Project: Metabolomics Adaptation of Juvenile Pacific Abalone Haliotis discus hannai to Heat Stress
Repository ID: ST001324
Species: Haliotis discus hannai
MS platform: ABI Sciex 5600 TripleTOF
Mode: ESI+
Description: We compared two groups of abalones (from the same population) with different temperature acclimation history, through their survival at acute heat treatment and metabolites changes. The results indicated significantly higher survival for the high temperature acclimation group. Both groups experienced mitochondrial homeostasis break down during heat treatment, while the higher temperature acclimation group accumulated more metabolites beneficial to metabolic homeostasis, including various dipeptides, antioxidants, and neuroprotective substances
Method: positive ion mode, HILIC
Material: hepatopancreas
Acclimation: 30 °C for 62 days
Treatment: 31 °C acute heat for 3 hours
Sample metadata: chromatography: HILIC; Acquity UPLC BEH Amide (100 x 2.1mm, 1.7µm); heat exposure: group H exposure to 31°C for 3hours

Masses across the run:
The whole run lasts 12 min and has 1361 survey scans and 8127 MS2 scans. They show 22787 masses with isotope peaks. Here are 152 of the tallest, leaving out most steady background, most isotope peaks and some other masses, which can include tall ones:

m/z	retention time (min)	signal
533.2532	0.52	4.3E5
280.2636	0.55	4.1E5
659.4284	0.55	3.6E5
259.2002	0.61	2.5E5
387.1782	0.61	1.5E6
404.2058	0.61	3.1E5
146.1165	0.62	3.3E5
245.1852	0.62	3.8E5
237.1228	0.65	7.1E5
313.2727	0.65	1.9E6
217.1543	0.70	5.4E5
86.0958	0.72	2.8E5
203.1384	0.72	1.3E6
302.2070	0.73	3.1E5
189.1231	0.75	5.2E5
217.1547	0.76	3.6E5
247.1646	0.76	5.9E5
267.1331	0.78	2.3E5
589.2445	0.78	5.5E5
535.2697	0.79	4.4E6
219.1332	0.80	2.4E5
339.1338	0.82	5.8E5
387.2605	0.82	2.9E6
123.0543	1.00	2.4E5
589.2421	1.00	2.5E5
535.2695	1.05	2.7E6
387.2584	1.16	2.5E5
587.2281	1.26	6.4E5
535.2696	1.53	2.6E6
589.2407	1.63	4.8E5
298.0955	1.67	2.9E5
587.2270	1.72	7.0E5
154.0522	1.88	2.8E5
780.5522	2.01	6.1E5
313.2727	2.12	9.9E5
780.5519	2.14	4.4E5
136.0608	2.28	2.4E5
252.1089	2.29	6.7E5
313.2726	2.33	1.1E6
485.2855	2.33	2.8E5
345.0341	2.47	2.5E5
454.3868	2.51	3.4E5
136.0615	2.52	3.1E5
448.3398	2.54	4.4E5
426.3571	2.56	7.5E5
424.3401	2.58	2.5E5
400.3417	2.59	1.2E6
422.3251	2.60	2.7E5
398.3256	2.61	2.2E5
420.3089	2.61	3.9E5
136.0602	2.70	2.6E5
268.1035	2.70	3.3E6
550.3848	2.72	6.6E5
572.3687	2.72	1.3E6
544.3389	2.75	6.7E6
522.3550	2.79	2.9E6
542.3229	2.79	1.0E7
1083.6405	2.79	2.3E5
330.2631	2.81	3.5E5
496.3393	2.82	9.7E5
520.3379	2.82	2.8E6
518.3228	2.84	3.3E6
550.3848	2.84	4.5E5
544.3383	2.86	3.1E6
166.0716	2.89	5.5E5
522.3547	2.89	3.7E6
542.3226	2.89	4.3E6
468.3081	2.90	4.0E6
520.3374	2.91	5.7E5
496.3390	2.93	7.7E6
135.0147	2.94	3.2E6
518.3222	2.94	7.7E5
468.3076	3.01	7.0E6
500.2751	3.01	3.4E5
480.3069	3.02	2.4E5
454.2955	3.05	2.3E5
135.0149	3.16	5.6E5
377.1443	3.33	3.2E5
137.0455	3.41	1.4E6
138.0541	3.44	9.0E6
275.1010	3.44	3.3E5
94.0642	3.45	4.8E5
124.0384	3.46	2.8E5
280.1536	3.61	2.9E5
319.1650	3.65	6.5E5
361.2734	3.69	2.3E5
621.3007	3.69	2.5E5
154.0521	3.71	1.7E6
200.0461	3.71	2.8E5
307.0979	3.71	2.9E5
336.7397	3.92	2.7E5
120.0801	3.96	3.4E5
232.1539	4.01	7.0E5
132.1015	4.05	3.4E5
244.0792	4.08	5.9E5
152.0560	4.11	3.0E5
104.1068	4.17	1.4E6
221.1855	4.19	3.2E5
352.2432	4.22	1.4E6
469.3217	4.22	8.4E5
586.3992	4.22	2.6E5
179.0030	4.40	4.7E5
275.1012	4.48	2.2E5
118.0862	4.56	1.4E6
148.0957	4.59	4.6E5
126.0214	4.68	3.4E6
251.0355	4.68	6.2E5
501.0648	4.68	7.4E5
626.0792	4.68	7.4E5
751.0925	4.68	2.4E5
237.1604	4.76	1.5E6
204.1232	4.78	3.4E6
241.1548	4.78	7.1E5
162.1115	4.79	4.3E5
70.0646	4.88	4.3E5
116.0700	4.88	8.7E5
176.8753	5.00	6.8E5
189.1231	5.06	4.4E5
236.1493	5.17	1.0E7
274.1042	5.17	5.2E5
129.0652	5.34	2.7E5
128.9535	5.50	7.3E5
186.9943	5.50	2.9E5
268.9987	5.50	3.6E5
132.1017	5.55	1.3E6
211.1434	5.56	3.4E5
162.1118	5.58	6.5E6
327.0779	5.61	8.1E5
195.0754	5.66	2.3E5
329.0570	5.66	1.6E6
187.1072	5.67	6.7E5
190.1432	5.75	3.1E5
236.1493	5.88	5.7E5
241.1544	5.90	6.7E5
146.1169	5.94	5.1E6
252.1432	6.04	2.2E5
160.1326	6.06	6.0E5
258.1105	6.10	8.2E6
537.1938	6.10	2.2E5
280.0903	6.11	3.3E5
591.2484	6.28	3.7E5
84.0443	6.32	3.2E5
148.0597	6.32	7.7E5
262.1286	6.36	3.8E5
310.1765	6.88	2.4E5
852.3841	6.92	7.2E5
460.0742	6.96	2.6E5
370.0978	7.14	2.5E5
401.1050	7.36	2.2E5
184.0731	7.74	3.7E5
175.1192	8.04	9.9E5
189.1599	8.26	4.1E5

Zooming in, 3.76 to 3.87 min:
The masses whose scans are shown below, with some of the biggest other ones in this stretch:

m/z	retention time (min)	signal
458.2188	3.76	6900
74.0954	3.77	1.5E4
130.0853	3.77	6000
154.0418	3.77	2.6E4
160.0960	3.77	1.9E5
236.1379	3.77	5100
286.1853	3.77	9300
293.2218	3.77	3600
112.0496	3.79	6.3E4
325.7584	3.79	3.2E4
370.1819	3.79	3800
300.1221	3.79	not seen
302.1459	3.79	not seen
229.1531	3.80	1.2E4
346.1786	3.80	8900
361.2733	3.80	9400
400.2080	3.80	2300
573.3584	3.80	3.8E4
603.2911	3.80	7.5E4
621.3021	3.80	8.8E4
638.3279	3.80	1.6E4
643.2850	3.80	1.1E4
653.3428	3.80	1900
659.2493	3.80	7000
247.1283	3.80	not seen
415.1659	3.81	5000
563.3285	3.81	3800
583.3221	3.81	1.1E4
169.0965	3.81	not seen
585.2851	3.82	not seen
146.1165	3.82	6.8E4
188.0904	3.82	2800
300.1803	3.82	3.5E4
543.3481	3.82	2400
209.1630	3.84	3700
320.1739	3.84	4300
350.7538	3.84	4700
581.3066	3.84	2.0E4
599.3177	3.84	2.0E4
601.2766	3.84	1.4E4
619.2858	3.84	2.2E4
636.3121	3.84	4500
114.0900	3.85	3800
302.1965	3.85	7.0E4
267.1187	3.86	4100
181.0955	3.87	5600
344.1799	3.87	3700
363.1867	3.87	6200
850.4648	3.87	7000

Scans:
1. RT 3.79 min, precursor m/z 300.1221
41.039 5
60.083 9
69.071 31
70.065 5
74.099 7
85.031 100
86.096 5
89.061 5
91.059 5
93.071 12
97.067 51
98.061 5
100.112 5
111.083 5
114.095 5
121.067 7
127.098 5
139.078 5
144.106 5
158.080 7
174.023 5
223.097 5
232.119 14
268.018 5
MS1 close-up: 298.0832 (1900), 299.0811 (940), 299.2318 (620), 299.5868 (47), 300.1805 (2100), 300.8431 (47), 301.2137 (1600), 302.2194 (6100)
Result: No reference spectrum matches. No confident formula. By mass alone: 93.071 C7H9+, 69.071 C5H9+.

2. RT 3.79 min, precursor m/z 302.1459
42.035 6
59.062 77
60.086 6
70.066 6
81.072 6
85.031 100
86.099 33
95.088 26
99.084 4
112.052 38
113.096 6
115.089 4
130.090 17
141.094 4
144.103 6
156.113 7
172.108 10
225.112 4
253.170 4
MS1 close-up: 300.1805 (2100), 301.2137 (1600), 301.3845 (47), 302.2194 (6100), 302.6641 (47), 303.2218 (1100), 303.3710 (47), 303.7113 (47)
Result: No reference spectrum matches. No confident formula. By mass alone: 86.099 C5H12N+, 81.072 C6H9+, 70.066 C4H8N+, 59.062 C2H7N2+, 42.035 C2H4N+. Commonly read as 86.099 (leucine or isoleucine immonium), though other structures fit.

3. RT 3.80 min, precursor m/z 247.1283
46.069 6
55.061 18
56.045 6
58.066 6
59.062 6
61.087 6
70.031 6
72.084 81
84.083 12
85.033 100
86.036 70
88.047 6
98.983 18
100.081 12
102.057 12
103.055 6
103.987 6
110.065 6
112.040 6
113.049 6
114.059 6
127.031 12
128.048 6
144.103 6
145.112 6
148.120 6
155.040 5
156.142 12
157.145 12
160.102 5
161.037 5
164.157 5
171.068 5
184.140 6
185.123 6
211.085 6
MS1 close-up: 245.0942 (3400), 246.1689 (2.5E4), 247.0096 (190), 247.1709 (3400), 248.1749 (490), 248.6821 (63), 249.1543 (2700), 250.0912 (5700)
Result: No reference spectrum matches. No confident formula. By mass alone: 84.083 C5H10N+, 59.062 C2H7N2+, 58.066 C3H8N+.

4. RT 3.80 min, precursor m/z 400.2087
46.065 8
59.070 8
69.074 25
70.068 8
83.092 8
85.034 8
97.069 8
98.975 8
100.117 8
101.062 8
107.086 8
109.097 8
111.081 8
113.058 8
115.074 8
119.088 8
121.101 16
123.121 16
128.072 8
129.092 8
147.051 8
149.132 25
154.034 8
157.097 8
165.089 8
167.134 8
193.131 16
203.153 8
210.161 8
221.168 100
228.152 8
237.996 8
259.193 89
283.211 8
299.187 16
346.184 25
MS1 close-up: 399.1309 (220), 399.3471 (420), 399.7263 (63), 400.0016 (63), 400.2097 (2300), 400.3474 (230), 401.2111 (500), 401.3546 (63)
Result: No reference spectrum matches. No confident formula. Losses from the precursor: C2H8NO4P to 259.193. By mass alone: 107.086 C8H11+, 101.062 C5H9O2+, 46.065 C2H8N+.

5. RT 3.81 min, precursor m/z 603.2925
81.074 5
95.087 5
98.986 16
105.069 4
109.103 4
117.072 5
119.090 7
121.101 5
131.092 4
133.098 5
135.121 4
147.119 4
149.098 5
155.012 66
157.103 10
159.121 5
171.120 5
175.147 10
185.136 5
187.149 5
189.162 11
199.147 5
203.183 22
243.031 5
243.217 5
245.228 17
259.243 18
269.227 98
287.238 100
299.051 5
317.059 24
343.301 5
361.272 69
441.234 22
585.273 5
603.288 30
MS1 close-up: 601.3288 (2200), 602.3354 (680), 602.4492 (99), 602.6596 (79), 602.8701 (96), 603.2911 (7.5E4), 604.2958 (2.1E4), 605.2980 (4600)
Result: Tentative composition C29H48O11P+. Confidence 0.73.
Assigned peaks: 95.087: C7H11+; 98.986: H4O4P+; 117.072: C9H9+; 121.101: C9H13+; 149.098: C10H13O+; 155.012: C3H8O5P+; 157.103: C12H13+; 171.120: C13H15+; 187.149: C14H19+; 245.228: C18H29+; 259.243: C19H31+; 269.227: C20H29+; 287.238: C20H31O+; 343.301: C24H39O+

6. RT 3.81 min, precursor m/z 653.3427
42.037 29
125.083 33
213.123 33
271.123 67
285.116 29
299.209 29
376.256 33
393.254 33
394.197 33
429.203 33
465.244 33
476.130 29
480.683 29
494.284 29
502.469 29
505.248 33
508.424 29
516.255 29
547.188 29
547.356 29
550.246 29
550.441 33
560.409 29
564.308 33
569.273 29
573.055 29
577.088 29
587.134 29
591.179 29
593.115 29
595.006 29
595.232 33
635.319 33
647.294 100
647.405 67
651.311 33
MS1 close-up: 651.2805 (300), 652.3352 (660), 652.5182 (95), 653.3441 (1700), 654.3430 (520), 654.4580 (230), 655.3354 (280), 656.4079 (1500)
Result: Tentative composition C29H54N2O12P+. Another ion of the same compound would help confirm this.

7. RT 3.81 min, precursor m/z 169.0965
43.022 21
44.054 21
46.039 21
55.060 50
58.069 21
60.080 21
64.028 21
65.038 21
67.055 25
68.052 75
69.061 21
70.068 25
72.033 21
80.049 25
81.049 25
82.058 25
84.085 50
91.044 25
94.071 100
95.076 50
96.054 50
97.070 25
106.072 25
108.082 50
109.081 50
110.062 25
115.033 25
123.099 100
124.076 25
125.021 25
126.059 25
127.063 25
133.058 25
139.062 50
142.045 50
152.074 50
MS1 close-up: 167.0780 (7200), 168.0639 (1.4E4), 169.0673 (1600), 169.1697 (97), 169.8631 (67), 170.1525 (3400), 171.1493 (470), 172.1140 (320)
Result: Tentative composition C8H13N2O2+. Much of the strong signal is not assigned to this ion.

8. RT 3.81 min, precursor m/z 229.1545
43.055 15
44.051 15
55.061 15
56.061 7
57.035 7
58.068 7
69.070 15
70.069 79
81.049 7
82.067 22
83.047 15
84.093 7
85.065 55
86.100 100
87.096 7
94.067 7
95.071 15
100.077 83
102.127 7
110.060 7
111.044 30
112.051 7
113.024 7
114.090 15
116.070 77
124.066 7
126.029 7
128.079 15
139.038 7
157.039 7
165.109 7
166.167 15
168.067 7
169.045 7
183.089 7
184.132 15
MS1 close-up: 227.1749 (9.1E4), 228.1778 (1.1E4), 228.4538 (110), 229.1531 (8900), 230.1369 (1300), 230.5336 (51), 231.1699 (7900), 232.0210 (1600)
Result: Tentative composition C11H21N2O3+.

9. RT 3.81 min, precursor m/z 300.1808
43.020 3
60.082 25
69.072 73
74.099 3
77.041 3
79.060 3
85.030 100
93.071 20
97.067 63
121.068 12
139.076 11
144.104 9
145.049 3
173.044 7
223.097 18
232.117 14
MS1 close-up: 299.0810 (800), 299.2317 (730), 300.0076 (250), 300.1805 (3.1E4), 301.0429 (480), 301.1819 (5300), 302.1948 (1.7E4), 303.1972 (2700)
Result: [M+H]+ of CAR 8:2;O, C15H25NO5 (rule-based lipid annotation).
Assigned peaks: 60.082: C3H10N+; 85.030: C4H5O2+; 93.071: C7H9+; 139.076: C8H11O2+; 144.104: C7H14NO2+; 223.097: C12H15O4+

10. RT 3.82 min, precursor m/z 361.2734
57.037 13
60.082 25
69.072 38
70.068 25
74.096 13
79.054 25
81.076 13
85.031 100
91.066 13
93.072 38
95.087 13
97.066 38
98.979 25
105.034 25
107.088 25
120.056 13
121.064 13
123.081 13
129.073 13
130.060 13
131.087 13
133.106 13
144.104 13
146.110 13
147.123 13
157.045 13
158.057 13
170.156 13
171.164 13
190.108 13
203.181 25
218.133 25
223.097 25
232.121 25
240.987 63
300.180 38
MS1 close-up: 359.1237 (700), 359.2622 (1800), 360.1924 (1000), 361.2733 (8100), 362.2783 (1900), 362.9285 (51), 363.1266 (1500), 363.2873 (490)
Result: Composition C23H37O3+; not identified further. This scan alone may not settle the call. Much of the strong signal is not assigned to this ion.

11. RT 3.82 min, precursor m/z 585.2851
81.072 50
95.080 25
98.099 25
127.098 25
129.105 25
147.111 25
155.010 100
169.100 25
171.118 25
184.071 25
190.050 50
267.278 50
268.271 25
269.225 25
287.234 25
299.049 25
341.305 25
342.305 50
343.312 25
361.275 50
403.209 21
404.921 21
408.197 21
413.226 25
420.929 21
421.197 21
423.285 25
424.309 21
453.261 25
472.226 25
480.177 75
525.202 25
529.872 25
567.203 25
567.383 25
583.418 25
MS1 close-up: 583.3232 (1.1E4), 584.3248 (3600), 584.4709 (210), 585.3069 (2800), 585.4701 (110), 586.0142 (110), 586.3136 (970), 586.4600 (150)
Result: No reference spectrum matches. No confident formula. By mass alone: 129.105 C6H13N2O+, 98.099 C6H12N+, 81.072 C6H9+.

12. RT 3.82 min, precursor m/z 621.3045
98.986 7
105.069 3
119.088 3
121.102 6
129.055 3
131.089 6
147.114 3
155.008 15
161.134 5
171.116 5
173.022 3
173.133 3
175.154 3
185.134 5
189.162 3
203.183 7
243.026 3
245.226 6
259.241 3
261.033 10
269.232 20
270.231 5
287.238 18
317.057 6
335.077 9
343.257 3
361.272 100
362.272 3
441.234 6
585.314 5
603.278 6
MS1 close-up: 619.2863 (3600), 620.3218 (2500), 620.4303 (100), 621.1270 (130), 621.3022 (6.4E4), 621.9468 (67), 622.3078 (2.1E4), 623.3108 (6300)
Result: Composition C29H50O12P+; not identified further.

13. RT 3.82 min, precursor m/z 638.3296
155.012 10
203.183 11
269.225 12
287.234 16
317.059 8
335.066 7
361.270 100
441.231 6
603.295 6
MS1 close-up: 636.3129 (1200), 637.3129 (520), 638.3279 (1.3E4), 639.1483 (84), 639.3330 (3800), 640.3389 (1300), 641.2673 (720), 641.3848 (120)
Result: Comes out with scan 12, and the two masses fit one molecule, C29H49O12P, as [M+H]+ there and [M+NH4]+ here. Likely the lipid LPI 20:4 (C29H49O12P, [M+NH4]+). Confidence 0.73.
Assigned peaks: 155.012: C3H8O5P+; 603.295: C29H48O11P+ (H2O + NH3 lost)

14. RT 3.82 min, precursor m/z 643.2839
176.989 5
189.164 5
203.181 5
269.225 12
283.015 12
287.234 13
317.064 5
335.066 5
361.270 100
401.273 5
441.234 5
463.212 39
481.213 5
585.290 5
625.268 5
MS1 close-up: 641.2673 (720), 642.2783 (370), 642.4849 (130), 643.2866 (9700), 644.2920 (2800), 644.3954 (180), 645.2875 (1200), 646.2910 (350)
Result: Appears at about the same time as scan 13, and together they fit one molecule, C29H49O12P, as [M+NH4]+ there and [M+Na]+ here. Tentatively the lipid LPI 20:4 (C29H49O12P, [M+Na]+). Another ion of the same compound would help confirm this. Confidence 0.62.
Assigned peaks: 203.181: C15H23+

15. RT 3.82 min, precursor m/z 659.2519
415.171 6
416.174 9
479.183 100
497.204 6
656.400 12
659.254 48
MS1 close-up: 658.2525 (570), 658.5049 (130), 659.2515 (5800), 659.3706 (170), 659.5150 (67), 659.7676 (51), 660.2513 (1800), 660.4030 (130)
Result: Tentatively the lipid LPI 20:4 (C29H49O12P, [M+K]+). Another ion of the same compound would help confirm this. Confidence 0.61.
Assigned peaks: 415.171: C18H33KO6P+

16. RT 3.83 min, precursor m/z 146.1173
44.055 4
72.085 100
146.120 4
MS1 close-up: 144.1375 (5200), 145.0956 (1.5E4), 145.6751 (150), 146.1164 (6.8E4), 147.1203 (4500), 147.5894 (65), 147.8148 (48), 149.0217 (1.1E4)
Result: Tentative composition C7H16NO2+. Much of the strong signal is not assigned to this ion.

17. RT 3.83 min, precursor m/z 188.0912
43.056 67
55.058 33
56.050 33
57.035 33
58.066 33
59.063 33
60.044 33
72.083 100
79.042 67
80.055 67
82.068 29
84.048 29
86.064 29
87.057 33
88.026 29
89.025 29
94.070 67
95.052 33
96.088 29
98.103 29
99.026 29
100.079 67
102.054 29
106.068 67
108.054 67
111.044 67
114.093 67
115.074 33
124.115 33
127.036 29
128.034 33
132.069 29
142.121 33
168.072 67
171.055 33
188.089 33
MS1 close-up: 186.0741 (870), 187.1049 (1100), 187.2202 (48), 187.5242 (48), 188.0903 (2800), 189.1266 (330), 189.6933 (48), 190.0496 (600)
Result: Tentative composition C8H14NO4+. The call may need more than this one scan. Much of the strong signal is not assigned to this ion.

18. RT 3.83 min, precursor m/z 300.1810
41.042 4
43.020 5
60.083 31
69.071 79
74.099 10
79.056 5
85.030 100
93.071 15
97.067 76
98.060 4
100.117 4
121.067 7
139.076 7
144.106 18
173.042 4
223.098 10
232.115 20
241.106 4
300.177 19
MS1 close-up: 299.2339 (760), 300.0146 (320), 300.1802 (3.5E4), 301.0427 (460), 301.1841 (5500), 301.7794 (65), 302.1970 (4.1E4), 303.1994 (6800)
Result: Composition C15H26NO5+; not identified further. Confidence 1.00.
Assigned peaks: 69.071: C5H9+; 74.099: C4H12N+; 79.056: C6H7+; 85.030: C4H5O2+; 93.071: C7H9+; 97.067: C6H9O+; 121.067: C8H9O+; 139.076: C8H11O2+; 223.098: C12H15O4+

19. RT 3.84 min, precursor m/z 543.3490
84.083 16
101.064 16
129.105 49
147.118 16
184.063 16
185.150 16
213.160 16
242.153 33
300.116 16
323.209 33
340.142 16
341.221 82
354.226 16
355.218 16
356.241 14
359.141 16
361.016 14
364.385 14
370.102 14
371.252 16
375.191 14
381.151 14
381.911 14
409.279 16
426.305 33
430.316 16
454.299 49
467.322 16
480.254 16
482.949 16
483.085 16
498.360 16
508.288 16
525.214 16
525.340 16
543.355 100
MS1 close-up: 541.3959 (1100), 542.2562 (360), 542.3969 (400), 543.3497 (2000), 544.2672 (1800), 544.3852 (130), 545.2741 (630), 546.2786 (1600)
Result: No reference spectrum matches. No confident formula. By mass alone: 129.105 C6H13N2O+, 84.083 C5H10N+. Commonly read as 84.083 (lysine or pipecolate immonium), though other structures fit.

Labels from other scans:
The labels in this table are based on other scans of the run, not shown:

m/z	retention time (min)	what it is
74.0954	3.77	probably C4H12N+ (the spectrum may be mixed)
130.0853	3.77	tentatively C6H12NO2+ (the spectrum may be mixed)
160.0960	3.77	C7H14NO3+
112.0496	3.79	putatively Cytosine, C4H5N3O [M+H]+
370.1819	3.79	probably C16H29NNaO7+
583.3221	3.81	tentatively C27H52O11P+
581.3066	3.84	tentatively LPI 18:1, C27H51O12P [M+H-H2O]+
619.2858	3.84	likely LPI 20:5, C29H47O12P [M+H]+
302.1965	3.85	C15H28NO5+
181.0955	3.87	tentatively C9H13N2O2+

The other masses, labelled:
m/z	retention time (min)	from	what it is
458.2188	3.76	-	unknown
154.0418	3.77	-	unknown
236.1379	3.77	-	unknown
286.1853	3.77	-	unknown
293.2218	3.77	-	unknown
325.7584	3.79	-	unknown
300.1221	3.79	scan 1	unknown
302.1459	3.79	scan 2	unknown
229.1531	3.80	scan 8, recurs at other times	tentatively C11H21N2O3+ (perhaps background, or a peak's tail)
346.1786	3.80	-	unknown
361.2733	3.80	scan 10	probably C23H37O3+ (the spectrum may be mixed)
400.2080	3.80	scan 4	unknown
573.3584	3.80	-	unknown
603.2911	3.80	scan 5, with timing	probably [M+H-H2O]+ of the molecule that gives 638.3279 (likely LPI 20:4)
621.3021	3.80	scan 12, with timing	probably [M+H]+ of the molecule that gives 638.3279 (likely LPI 20:4)
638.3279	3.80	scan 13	likely LPI 20:4, C29H49O12P [M+NH4]+
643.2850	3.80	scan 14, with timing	probably [M+Na]+ of the molecule that gives 638.3279 (likely LPI 20:4)
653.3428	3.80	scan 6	tentatively C29H54N2O12P+
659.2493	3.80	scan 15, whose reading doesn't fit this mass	unknown
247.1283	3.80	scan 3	unknown
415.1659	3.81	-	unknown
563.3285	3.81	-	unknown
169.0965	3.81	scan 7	tentatively C8H13N2O2+ (the spectrum may be mixed) (not in the survey scan, so doubtful)
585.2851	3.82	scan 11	unknown
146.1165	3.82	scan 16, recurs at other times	tentatively C7H16NO2+ (the spectrum may be mixed) (perhaps background, or a peak's tail)
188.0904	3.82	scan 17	tentatively C8H14NO4+ (the spectrum may be mixed)
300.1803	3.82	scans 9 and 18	CAR 8:2;O, C15H25NO5 [M+H]+
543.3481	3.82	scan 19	unknown
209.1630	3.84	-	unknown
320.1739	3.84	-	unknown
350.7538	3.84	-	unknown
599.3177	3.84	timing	probably [M+H]+ of the molecule that gives 581.3066 (tentatively LPI 18:1)
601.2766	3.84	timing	probably [M+H-H2O]+ of the molecule that gives 619.2858 (likely LPI 20:5)
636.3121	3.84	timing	probably [M+NH4]+ of the molecule that gives 619.2858 (likely LPI 20:5)
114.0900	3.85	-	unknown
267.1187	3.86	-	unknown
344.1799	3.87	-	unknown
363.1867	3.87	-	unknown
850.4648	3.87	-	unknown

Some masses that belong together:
- At 3.80 min, 4 masses probably come from one molecule, likely LPI 20:4 (C29H49O12P): 638.3279 [M+NH4]+, 621.3021 [M+H]+, 643.2850 [M+Na]+ and 603.2911 [M+H-H2O]+.
- At 3.84 min, 3 masses probably come from one molecule, likely LPI 20:5 (C29H47O12P): 619.2858 [M+H]+, 636.3121 [M+NH4]+ and 601.2766 [M+H-H2O]+.
- At 3.84 min, 2 masses probably come from one molecule, tentatively LPI 18:1 (C27H51O12P): 581.3066 [M+H-H2O]+ and 599.3177 [M+H]+.